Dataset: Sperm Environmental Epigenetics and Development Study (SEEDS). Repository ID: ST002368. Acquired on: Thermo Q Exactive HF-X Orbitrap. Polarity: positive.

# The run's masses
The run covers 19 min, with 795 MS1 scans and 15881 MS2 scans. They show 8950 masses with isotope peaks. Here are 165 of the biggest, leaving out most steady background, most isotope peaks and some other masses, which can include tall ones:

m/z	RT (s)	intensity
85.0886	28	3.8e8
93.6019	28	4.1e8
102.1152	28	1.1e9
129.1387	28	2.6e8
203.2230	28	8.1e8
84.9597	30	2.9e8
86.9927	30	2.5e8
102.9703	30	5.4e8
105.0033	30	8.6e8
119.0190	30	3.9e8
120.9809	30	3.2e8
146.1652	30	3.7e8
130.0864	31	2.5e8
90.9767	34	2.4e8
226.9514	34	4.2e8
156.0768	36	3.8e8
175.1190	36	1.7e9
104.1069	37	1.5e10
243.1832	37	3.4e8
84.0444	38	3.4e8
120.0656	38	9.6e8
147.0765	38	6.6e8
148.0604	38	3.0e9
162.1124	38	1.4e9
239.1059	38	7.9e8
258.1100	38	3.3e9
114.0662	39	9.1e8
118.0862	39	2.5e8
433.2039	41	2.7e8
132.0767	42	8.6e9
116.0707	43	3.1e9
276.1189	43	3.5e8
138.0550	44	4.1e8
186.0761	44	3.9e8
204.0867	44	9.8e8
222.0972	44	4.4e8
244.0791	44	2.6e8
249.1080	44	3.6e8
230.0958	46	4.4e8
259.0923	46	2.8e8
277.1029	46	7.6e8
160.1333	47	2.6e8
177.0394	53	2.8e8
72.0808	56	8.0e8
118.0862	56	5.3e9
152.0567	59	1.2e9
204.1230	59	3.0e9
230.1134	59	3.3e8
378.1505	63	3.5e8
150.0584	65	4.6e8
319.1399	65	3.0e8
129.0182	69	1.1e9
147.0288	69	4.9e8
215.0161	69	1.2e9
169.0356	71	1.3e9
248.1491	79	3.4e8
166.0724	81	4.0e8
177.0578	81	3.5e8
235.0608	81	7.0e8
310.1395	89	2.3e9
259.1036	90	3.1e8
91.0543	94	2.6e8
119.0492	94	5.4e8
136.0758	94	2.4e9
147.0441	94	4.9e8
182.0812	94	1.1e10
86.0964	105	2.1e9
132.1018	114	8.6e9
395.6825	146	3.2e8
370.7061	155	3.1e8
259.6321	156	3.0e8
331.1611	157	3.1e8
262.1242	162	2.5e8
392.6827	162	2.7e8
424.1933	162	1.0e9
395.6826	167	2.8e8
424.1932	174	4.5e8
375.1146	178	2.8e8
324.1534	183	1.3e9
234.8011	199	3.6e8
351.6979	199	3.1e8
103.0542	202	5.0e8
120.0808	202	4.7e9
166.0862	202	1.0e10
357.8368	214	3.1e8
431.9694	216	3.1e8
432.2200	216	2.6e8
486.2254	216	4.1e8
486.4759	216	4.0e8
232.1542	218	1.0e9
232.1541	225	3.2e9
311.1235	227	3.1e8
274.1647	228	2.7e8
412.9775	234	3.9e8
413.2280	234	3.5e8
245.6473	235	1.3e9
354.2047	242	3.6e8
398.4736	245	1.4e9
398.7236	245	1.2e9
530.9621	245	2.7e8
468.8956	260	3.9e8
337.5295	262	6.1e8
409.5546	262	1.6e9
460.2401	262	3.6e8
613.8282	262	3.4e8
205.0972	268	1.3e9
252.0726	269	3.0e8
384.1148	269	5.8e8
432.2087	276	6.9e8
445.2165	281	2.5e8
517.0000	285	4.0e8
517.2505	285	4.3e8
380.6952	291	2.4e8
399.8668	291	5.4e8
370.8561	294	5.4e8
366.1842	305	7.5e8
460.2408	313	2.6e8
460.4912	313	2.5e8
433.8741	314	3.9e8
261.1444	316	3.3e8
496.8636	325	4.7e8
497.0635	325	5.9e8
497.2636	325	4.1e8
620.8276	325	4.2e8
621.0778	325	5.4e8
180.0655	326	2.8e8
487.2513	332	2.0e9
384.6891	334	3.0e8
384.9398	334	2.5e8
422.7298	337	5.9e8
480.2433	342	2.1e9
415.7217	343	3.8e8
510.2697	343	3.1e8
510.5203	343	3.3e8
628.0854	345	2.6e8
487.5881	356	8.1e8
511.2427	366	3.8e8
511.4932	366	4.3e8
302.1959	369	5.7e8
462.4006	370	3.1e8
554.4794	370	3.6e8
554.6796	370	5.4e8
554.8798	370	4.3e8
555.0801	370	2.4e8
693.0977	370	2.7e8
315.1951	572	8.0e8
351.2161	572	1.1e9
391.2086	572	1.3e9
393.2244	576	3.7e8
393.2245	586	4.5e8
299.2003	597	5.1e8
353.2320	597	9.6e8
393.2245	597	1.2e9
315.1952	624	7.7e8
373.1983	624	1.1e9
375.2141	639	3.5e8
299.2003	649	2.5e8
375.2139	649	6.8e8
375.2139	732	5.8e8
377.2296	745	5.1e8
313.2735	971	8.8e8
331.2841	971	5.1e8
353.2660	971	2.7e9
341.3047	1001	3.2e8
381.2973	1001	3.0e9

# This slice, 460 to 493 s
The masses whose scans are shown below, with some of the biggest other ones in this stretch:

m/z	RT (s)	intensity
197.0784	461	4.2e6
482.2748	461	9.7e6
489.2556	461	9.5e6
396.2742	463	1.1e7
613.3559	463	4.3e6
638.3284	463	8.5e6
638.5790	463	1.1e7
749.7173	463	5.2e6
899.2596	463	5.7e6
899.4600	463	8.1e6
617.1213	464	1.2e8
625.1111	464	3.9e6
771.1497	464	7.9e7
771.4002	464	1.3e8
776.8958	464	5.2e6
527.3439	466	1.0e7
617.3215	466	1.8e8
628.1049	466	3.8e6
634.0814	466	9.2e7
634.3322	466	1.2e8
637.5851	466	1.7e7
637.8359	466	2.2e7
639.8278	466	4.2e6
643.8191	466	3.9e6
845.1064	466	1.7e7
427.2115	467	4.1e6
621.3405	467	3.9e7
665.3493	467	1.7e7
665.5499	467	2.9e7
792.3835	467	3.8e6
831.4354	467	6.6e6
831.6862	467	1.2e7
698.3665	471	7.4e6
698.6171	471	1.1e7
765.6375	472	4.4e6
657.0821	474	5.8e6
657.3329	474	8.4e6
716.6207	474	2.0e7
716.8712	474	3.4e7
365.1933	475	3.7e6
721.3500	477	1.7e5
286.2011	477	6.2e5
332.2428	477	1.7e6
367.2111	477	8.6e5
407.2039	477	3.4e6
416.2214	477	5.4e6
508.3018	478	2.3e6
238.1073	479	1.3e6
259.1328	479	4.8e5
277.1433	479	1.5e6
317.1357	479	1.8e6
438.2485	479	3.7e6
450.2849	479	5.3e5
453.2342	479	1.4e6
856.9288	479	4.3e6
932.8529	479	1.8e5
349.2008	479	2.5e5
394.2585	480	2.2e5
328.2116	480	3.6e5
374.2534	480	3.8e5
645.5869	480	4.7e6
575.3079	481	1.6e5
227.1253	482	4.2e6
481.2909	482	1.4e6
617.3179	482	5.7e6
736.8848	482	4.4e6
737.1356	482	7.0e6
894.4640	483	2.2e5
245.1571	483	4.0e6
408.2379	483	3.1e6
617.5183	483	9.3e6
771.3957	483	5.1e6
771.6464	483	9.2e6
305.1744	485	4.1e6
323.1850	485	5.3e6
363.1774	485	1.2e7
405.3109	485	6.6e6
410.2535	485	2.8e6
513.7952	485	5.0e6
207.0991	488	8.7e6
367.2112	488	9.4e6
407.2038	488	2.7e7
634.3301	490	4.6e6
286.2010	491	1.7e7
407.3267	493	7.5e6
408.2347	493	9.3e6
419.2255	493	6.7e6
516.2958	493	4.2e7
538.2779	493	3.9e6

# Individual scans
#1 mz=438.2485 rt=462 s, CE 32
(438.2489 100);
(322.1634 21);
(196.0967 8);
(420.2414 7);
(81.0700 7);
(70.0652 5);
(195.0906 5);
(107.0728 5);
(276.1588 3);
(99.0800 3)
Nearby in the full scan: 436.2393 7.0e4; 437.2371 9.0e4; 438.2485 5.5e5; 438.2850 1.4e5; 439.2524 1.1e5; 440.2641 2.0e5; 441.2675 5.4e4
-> Tentative composition C23H36NO7+.

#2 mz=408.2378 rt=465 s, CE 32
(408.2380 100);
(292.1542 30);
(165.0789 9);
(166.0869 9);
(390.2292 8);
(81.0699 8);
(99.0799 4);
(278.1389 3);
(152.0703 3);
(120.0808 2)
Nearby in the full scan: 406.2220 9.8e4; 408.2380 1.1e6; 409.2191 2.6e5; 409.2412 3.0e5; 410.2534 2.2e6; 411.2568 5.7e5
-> Ion formula C22H34NO6+; adduct and structure open.
Annotated peaks:
  m/z 408.2380 precursor
  m/z 390.2292 C22H32NO5+ loss of H2O
  m/z 292.1542 C16H22NO4+ loss of C6H12O2
  m/z 278.1389 C15H20NO4+ loss of C7H14O2
  m/z 166.0869 C9H12NO2+
  m/z 165.0789 C9H11NO2+•
  m/z 152.0703 C8H10NO2+
  m/z 120.0808 C8H10N+
  m/z 99.0799 C6H11O+
  m/z 81.0699 C6H9+

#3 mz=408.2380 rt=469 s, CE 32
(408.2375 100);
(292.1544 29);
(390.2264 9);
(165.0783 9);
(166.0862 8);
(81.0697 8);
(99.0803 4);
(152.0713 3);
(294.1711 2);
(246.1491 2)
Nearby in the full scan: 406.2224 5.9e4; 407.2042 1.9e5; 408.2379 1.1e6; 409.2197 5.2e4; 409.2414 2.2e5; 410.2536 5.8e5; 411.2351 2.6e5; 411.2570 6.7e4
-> Ion formula C22H34NO6+; adduct and structure open.
Annotated peaks:
  m/z 408.2375 precursor
  m/z 390.2264 C22H32NO5+ loss of H2O
  m/z 294.1711 C16H24NO4+ loss of C6H10O2
  m/z 292.1544 C16H22NO4+ loss of C6H12O2
  m/z 246.1491 C15H20NO2+ loss of C7H14O4
  m/z 166.0862 C9H12NO2+
  m/z 165.0783 C9H11NO2+•
  m/z 152.0713 C8H10NO2+
  m/z 99.0803 C6H11O+
  m/z 81.0697 C6H9+

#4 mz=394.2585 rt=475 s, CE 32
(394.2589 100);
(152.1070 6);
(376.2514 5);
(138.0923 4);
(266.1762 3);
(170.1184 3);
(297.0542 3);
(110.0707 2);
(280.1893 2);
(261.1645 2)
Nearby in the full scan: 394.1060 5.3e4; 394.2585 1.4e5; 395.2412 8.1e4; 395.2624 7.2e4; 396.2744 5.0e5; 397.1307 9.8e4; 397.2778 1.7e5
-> Tentative composition C22H36NO5+.

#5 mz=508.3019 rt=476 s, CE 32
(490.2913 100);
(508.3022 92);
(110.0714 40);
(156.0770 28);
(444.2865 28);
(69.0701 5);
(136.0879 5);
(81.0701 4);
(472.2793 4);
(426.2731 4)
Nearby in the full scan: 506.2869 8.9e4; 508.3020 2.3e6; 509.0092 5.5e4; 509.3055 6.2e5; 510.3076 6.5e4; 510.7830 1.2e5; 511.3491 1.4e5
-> Likely formula C26H41N3O7 ([M+H]+, ion C26H42N3O7+).
Annotated peaks:
  m/z 508.3022 precursor
  m/z 490.2913 C26H40N3O6+ loss of H2O
  m/z 472.2793 C26H38N3O5+ loss of 2 H2O
  m/z 444.2865 C25H38N3O4+ loss of CH2O2 + H2O
  m/z 156.0770 C6H10N3O2+
  m/z 136.0879 C7H10N3+
  m/z 110.0714 C5H8N3+
  m/z 81.0701 C6H9+
  m/z 69.0701 C5H9+

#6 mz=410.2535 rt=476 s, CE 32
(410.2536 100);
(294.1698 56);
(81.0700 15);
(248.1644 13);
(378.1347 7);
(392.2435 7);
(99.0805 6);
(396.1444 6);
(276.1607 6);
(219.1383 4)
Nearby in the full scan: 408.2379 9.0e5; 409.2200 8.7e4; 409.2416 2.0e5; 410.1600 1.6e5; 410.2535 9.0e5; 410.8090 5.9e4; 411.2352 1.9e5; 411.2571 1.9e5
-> Ion formula C22H36NO6+; adduct and structure open.
Annotated peaks:
  m/z 410.2536 precursor
  m/z 392.2435 C22H34NO5+ loss of H2O
  m/z 294.1698 C16H24NO4+ loss of C6H12O2
  m/z 248.1644 C15H22NO2+ loss of C7H14O4
  m/z 219.1383 C14H19O2+ loss of C8H17NO4
  m/z 99.0805 C6H11O+
  m/z 81.0700 C6H9+

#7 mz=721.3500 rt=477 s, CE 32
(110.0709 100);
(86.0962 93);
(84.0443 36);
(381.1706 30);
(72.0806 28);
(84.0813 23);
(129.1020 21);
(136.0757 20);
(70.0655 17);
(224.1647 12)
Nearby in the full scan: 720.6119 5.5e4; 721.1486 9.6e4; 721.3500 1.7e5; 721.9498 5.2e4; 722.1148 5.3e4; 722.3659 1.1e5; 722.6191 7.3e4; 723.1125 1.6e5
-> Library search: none. Formula: undetermined. Low-mass fragments fit 136.0757 C8H10NO+, 129.1020 C6H13N2O+, 110.0709 C5H8N3+, 86.0962 C5H12N+, 84.0813 C5H10N+, 84.0443 C4H6NO+, 72.0806 C4H10N+, 70.0655 C4H8N+. Possible markers: 136.0757 (tyrosine immonium), 110.0709 (histidine immonium), 86.0962 (leucine or isoleucine immonium). The spectrum may be mixed.

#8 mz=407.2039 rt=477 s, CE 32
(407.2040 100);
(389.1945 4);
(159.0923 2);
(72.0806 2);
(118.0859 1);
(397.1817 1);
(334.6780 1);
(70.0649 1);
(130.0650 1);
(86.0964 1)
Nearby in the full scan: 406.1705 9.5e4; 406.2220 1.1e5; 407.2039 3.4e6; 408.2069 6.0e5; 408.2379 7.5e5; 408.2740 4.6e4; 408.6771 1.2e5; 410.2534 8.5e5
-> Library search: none. Ranked ion formulas (unconfirmed): C18H27N6O5+, score 0.52. The first would be C18H26N6O5 as [M+H]+. Under C18H27N6O5+: fragments: 389.1945 C18H25N6O4+, 159.0923 C10H11N2+, 130.0650 C9H8N+, 118.0859 C5H12NO2+, 86.0964 C5H12N+, 72.0806 C4H10N+, 70.0649 C4H8N+. Mass differences fit H2O to 389.1945.

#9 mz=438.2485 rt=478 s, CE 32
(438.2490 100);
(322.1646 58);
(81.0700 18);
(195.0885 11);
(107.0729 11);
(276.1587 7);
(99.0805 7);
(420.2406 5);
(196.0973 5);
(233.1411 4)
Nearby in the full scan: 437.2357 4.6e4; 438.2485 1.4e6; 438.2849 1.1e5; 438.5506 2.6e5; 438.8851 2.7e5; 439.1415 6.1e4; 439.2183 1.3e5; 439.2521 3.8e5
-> Tentative composition C23H36NO7+.
Annotated peaks:
  m/z 438.2490 precursor
  m/z 322.1646 C17H24NO5+ loss of C6H12O2
  m/z 276.1587 C16H22NO3+ loss of C7H14O4
  m/z 196.0973 C10H14NO3+
  m/z 195.0885 C10H13NO3+•
  m/z 107.0729 C7H9N+•
  m/z 99.0805 C6H11O+
  m/z 81.0700 C6H9+

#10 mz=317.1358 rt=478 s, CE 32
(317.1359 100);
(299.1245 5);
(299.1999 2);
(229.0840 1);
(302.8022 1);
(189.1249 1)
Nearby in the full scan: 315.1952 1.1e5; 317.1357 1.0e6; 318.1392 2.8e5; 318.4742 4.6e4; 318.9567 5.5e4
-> Ion formula C16H22NaO5+; adduct and structure open.
Annotated peaks:
  m/z 317.1359 precursor
  m/z 299.1245 C16H20NaO4+ loss of H2O
  m/z 229.0840 C12H14NaO3+ loss of C4H8O2
  m/z 189.1249 C11H18NaO+ loss of C5H4O4

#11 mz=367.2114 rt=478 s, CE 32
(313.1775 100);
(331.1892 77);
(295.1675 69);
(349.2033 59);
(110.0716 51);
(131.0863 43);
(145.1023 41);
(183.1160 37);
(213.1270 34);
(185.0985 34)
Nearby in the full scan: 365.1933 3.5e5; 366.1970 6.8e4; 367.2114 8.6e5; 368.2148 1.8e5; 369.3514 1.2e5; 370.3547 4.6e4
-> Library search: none. Formula: undetermined. Low-mass fragments fit 110.0716 C5H8N3+. Possible markers: 110.0716 (histidine immonium).

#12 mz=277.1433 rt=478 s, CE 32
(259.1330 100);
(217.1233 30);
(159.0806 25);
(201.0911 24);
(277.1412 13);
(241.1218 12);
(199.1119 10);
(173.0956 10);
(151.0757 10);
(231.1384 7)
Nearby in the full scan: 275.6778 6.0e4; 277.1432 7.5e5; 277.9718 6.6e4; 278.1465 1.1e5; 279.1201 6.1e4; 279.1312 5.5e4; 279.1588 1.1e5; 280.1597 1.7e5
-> Ion formula C16H21O4+; adduct and structure open.
Annotated peaks:
  m/z 277.1412 precursor
  m/z 259.1330 C16H19O3+ loss of H2O
  m/z 241.1218 C16H17O2+ loss of 2 H2O
  m/z 231.1384 C15H19O2+ loss of CH2O2
  m/z 217.1233 C14H17O2+ loss of C2H4O2
  m/z 201.0911 C13H13O2+ loss of C3H8O2
  m/z 199.1119 C14H15O+ loss of C2H6O3
  m/z 173.0956 C12H13O+ loss of C4H8O3
  m/z 159.0806 C11H11O+ loss of C5H10O3
  m/z 151.0757 C9H11O2+ loss of C7H10O2

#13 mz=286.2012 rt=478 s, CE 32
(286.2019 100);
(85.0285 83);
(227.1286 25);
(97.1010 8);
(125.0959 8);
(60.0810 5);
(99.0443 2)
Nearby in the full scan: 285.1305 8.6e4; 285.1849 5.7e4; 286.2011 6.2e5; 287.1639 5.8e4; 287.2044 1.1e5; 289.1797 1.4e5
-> acylcarnitine; CAR 8:1; C15H27NO4; [M+H]+.
Annotated peaks:
  m/z 286.2019 precursor
  m/z 227.1286 C12H19O4+ loss of C3H9N
  m/z 125.0959 C8H13O+ loss of C7H15NO3
  m/z 97.1010 C7H13+ loss of C8H15NO4
  m/z 85.0285 C4H5O2+
  m/z 60.0810 C3H10N+

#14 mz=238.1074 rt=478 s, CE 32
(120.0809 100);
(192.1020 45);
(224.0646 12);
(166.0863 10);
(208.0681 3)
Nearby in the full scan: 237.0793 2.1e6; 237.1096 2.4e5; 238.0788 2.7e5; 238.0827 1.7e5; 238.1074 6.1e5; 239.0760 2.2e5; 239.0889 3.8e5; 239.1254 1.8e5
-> Ion formula C12H16NO4+; adduct and structure open. Class: Carboxylic acids and derivatives.
Annotated peaks:
  m/z 192.1020 C11H14NO2+ loss of CH2O2
  m/z 166.0863 C9H12NO2+ loss of C3H4O2
  m/z 120.0809 C8H10N+ loss of C4H6O4

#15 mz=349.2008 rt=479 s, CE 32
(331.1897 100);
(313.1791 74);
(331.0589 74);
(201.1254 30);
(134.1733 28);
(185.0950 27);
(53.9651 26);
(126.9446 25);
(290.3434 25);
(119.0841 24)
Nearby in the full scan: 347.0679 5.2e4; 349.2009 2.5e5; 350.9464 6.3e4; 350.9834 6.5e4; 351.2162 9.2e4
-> Ion formula C20H29O5+; adduct and structure open.

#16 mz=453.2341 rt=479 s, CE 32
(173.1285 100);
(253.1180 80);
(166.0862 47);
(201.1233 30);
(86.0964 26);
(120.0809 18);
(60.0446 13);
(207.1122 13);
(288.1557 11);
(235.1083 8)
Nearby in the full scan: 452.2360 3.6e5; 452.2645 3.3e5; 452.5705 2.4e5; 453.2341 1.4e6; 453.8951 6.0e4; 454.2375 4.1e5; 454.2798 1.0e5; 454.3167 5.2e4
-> Likely formula C21H32N4O7 ([M+H]+, ion C21H33N4O7+). Class: Polypeptides.
Annotated peaks:
  m/z 288.1557 C12H22N3O5+ loss of C9H11NO2
  m/z 253.1180 C12H17N2O4+
  m/z 235.1083 C12H15N2O3+
  m/z 207.1122 C11H15N2O2+
  m/z 201.1233 C9H17N2O3+
  m/z 173.1285 C8H17N2O2+
  m/z 166.0862 C9H12NO2+
  m/z 120.0809 C8H10N+
  m/z 86.0964 C5H12N+
  m/z 60.0446 C2H6NO+
Possible structures for C21H32N4O7 [M+H]+ (probability):
  CCC(C)C(NC(=O)C(N)CO)C(=O)NC(CO)C(=O)NC(Cc1ccccc1)C(=O)O (in silico) (0.15)
  CC(C)CC(NC(=O)C(N)CO)C(=O)NC(CO)C(=O)NC(Cc1ccccc1)C(=O)O (in silico) (0.03)
  not listed (0.82)

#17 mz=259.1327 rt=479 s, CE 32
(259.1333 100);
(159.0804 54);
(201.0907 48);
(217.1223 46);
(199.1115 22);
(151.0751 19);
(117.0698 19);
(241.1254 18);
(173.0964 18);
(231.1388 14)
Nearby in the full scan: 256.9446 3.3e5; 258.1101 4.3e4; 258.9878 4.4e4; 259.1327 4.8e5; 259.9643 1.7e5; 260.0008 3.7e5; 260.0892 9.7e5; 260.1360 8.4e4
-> Elutes with scan 12, whose fragments include this mass, so it may be a piece broken off in the ion source. Without that clue: Ion formula C16H19O3+; adduct and structure open.
Annotated peaks:
  m/z 259.1333 precursor
  m/z 231.1388 C15H19O2+ loss of CO
  m/z 217.1223 C14H17O2+ loss of C2H2O
  m/z 201.0907 C13H13O2+ loss of C3H6O
  m/z 199.1115 C14H15O+ loss of C2H4O2
  m/z 173.0964 C12H13O+ loss of C4H6O2
  m/z 159.0804 C11H11O+ loss of C5H8O2
  m/z 151.0751 C9H11O2+ loss of C7H8O
  m/z 117.0698 C9H9+ loss of C7H10O3

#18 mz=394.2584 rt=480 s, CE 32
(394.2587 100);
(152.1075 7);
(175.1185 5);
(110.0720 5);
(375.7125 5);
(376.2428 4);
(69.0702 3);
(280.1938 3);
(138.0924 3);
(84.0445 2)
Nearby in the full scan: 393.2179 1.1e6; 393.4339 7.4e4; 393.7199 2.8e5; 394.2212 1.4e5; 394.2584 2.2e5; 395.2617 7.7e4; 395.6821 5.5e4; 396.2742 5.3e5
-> Ion formula C22H36NO5+; adduct and structure open. This scan alone may not settle the call. The spectrum may be mixed.

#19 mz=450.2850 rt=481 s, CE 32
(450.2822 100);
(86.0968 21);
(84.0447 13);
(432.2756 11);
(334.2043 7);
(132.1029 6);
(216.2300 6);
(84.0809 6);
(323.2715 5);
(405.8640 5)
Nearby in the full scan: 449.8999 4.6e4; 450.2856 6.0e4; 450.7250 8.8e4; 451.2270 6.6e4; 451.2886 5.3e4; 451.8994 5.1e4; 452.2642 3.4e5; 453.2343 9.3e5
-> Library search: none. Formula: undetermined. Mass differences fit H2O to 432.2756. Low-mass fragments fit 86.0968 C5H12N+, 84.0809 C5H10N+, 84.0447 C4H6NO+. Possible markers: 86.0968 (leucine or isoleucine immonium), 84.0809 (lysine or pipecolate immonium), 84.0447 (glutamate or glutamine fragment). The spectrum may be mixed.

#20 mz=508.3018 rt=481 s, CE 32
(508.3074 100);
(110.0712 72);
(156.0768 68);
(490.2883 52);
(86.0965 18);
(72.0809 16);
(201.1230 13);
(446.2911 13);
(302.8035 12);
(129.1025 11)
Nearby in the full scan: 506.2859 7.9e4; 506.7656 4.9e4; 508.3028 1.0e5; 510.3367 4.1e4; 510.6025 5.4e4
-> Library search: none. Formula: undetermined. Low-mass fragments fit 156.0768 C6H10N3O2+, 129.1025 C6H13N2O+, 110.0712 C5H8N3+, 86.0965 C5H12N+, 72.0809 C4H10N+. Possible markers: 110.0712 (histidine immonium), 86.0965 (leucine or isoleucine immonium).

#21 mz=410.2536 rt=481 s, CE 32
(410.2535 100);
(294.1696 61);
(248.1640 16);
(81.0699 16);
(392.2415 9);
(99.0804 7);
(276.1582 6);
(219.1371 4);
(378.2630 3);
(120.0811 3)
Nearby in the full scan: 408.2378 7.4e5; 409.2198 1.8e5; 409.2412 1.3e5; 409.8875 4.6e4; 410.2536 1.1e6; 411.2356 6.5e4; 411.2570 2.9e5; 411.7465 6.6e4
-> Ion formula C22H36NO6+; adduct and structure open.
Annotated peaks:
  m/z 410.2535 precursor
  m/z 294.1696 C16H24NO4+ loss of C6H12O2
  m/z 248.1640 C15H22NO2+ loss of C7H14O4
  m/z 219.1371 C14H19O2+ loss of C8H17NO4
  m/z 120.0811 C8H10N+
  m/z 99.0804 C6H11O+
  m/z 81.0699 C6H9+

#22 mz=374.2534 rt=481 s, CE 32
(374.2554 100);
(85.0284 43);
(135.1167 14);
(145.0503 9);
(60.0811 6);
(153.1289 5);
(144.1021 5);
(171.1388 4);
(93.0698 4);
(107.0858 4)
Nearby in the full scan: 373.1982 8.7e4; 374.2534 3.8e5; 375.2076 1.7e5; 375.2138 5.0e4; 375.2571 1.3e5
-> CAR 12:1;O2, C19H35NO6, [M+H]+; acylcarnitine by its class-specific fragments.
Annotated peaks:
  m/z 374.2554 precursor
  m/z 171.1388 C10H19O2+
  m/z 145.0503 C6H9O4+
  m/z 144.1021 C7H14NO2+
  m/z 135.1167 C10H15+
  m/z 107.0858 C8H11+
  m/z 93.0698 C7H9+
  m/z 85.0284 C4H5O2+
  m/z 60.0811 C3H10N+

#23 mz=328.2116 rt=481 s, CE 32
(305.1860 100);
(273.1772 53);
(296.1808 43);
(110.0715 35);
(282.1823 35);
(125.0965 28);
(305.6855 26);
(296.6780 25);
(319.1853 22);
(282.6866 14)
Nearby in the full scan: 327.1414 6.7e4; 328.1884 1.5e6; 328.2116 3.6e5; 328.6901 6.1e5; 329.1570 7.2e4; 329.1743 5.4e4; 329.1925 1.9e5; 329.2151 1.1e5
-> Tentative composition C17H30NO5+. This ion alone may not settle the call. Much of the strong signal is not assigned to this ion. The spectrum may be mixed.

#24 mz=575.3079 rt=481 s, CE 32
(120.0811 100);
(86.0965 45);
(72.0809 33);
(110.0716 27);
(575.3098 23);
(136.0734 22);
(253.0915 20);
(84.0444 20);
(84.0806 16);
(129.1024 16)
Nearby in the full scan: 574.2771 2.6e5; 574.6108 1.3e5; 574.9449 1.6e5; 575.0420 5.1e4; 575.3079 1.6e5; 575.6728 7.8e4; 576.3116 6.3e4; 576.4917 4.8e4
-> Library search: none. Ranked ion formulas (unconfirmed): C29H43N4O8+, score 0.45. Low-mass fragments fit 129.1024 C6H13N2O+, 120.0811 C8H10N+, 110.0716 C5H8N3+, 86.0965 C5H12N+, 84.0806 C5H10N+, 84.0444 C4H6NO+, 72.0809 C4H10N+. Possible markers: 120.0811 (phenylalanine immonium), 110.0716 (histidine immonium), 86.0965 (leucine or isoleucine immonium). The spectrum may be mixed.

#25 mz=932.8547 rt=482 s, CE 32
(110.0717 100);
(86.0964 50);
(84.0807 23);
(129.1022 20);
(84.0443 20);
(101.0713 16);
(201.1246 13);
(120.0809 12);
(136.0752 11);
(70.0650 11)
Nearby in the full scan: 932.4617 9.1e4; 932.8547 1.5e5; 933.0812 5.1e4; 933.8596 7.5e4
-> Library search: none. Formula: undetermined. Low-mass fragments fit 129.1022 C6H13N2O+, 120.0809 C8H10N+, 110.0717 C5H8N3+, 101.0713 C4H9N2O+, 86.0964 C5H12N+, 84.0807 C5H10N+, 84.0443 C4H6NO+, 70.0650 C4H8N+. Possible markers: 110.0717 (histidine immonium), 86.0964 (leucine or isoleucine immonium), 84.0807 (lysine or pipecolate immonium).

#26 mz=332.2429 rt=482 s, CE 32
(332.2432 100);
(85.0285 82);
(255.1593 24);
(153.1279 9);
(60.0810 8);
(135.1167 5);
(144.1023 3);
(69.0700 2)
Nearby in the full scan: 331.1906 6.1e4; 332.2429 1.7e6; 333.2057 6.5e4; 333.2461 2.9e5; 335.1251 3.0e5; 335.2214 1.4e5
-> [M+H]+ of CAR 10:0;O, C17H33NO5 (rule-based lipid annotation). The places of the oxygens and of any double bond are not determined.
Annotated peaks:
  m/z 332.2432 precursor
  m/z 255.1593 C14H23O4+
  m/z 153.1279 C10H17O+ loss of C7H17NO4
  m/z 144.1023 C7H14NO2+ loss of C10H20O3
  m/z 135.1167 C10H15+
  m/z 85.0285 C4H5O2+
  m/z 60.0810 C3H10N+

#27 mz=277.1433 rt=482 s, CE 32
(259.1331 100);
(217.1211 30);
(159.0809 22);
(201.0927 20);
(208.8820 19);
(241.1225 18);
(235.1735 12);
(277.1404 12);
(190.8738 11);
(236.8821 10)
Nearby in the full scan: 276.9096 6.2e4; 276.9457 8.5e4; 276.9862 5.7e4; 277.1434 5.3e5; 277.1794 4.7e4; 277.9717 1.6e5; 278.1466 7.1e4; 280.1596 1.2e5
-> Ion formula C16H21O4+; adduct and structure open. This ion alone may not settle the call.
Annotated peaks:
  m/z 277.1404 precursor
  m/z 259.1331 C16H19O3+ loss of H2O
  m/z 241.1225 C16H17O2+ loss of 2 H2O
  m/z 159.0809 C11H11O+ loss of C5H10O3

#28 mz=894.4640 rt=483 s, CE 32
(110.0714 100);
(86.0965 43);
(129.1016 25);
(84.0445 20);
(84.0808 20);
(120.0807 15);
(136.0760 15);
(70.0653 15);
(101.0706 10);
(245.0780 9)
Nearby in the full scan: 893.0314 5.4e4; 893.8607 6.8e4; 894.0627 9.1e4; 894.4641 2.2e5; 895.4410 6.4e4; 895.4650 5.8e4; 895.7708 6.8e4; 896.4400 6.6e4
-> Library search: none. Formula: undetermined. Low-mass fragments fit 136.0760 C8H10NO+, 120.0807 C8H10N+, 110.0714 C5H8N3+, 101.0706 C4H9N2O+, 86.0965 C5H12N+, 84.0808 C5H10N+, 84.0445 C4H6NO+, 70.0653 C4H8N+. Possible markers: 120.0807 (phenylalanine immonium), 110.0714 (histidine immonium), 86.0965 (leucine or isoleucine immonium).

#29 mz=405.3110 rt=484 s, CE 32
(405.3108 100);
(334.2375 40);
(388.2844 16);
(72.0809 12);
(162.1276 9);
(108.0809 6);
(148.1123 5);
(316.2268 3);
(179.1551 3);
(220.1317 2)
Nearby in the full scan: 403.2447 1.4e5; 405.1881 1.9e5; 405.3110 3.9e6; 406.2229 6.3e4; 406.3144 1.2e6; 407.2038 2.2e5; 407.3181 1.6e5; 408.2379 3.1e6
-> Ion formula C24H41N2O3+; adduct and structure open.
Annotated peaks:
  m/z 405.3108 precursor
  m/z 388.2844 C24H38NO3+ loss of NH3
  m/z 334.2375 C20H32NO3+ loss of C4H9N
  m/z 316.2268 C20H30NO2+ loss of C4H11NO
  m/z 179.1551 C11H19N2+
  m/z 162.1276 C11H16N+
  m/z 148.1123 C10H14N+
  m/z 108.0809 C7H10N+
  m/z 72.0809 C4H10N+

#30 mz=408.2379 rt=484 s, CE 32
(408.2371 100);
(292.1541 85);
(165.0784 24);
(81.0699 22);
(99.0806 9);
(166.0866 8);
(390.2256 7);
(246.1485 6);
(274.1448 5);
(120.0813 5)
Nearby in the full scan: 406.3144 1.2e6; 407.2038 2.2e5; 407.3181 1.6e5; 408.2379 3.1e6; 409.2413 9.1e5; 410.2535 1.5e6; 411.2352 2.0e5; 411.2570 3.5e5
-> Ion formula C22H34NO6+; adduct and structure open.
Annotated peaks:
  m/z 408.2371 precursor
  m/z 292.1541 C16H22NO4+ loss of C6H12O2
  m/z 274.1448 C16H20NO3+ loss of C6H14O3
  m/z 246.1485 C15H20NO2+ loss of C7H14O4
  m/z 166.0866 C9H12NO2+
  m/z 165.0784 C9H11NO2+•
  m/z 120.0813 C8H10N+
  m/z 99.0806 C6H11O+
  m/z 81.0699 C6H9+

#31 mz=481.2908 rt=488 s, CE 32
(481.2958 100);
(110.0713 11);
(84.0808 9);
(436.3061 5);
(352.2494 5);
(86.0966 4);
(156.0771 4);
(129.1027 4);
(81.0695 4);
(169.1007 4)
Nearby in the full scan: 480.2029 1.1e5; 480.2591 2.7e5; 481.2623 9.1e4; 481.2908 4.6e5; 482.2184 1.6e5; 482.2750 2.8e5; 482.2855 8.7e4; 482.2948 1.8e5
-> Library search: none. Formula: undetermined. Mass differences fit C5H7NO3 to 352.2494. Low-mass fragments fit 169.1007 C13H13+, 156.0771 C6H10N3O2+, 129.1027 C6H13N2O+, 110.0713 C5H8N3+, 86.0966 C5H12N+, 84.0808 C5H10N+, 81.0695 C6H9+. Possible markers: 110.0713 (histidine immonium), 86.0966 (leucine or isoleucine immonium), 84.0808 (lysine or pipecolate immonium).

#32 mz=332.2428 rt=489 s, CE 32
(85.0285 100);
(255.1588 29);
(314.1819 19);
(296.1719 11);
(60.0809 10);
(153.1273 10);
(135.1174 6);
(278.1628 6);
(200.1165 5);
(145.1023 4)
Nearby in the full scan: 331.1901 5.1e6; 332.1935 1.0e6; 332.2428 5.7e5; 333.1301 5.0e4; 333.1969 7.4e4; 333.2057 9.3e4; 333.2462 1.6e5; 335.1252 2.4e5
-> Ion formula C17H34NO5+; adduct and structure open. Class: Fatty Acyls.
Annotated peaks:
  m/z 255.1588 C14H23O4+
  m/z 153.1273 C10H17O+ loss of C7H17NO4
  m/z 135.1174 C10H15+
  m/z 85.0285 C4H5O2+
  m/z 60.0809 C3H10N+

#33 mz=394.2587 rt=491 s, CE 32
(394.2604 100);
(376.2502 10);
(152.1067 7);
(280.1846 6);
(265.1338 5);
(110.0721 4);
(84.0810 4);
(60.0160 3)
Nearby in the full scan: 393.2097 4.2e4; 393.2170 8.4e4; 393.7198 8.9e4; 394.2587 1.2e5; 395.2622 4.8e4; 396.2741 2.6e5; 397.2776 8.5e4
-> Tentative composition C22H36NO5+.

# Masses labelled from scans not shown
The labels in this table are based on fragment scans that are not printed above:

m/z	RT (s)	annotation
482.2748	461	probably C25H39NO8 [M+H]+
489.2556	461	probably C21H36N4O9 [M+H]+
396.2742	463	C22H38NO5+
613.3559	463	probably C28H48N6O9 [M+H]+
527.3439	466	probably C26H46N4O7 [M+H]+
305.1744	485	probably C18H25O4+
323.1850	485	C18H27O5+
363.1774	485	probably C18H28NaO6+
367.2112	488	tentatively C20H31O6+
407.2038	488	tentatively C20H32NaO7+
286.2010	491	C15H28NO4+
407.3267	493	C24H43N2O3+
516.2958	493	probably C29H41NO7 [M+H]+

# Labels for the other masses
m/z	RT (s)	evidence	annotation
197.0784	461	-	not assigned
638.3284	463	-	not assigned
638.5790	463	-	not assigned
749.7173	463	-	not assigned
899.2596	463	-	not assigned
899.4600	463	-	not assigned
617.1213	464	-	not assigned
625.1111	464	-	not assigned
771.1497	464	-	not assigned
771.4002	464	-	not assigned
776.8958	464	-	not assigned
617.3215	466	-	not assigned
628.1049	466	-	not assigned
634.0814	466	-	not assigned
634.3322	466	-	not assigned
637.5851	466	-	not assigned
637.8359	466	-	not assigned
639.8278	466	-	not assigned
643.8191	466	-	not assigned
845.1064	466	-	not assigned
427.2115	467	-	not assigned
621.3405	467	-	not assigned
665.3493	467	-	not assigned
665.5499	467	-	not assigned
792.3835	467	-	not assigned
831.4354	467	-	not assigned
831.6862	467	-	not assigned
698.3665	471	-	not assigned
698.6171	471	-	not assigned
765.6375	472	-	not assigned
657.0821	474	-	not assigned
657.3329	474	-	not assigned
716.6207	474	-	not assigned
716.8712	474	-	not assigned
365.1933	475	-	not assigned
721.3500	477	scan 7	not assigned
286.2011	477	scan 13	CAR 8:1, C15H27NO4 [M+H]+
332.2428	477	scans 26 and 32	CAR 10:0;O, C17H33NO5 [M+H]+
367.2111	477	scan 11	not assigned
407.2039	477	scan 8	not assigned
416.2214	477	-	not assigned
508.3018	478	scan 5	probably C26H41N3O7 [M+H]+
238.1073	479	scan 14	C12H16NO4+
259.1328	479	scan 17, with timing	C16H19O3+, probably an in-source fragment of the molecule that gives 277.1433 (C16H21O4+)
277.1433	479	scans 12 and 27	C16H21O4+
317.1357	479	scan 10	C16H22NaO5+
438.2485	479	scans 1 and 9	tentatively C23H36NO7+
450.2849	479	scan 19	not assigned
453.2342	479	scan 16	probably C21H32N4O7 [M+H]+
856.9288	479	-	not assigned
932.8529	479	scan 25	not assigned
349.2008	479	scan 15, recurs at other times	probably C20H29O5+ (perhaps background, or a peak's tail)
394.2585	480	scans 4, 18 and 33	tentatively C22H36NO5+
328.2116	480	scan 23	tentatively C17H30NO5+ (the spectrum may be mixed)
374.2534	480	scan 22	CAR 12:1;O2, C19H35NO6 [M+H]+
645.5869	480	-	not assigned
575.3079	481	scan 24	not assigned
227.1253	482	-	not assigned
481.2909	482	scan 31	not assigned
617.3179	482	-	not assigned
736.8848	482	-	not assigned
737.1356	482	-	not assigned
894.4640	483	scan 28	not assigned
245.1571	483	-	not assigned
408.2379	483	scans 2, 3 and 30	C22H34NO6+
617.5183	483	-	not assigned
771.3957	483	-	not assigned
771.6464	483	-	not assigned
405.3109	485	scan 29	C24H41N2O3+
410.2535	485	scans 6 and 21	C22H36NO6+
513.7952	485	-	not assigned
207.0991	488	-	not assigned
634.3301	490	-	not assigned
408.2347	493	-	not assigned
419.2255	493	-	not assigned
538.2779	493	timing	probably [M+Na]+ of the molecule that gives 516.2958 (C29H41NO7)

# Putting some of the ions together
- At 493 s, 2 masses probably come from one molecule, C29H41NO7: 516.2958 [M+H]+ and 538.2779 [M+Na]+.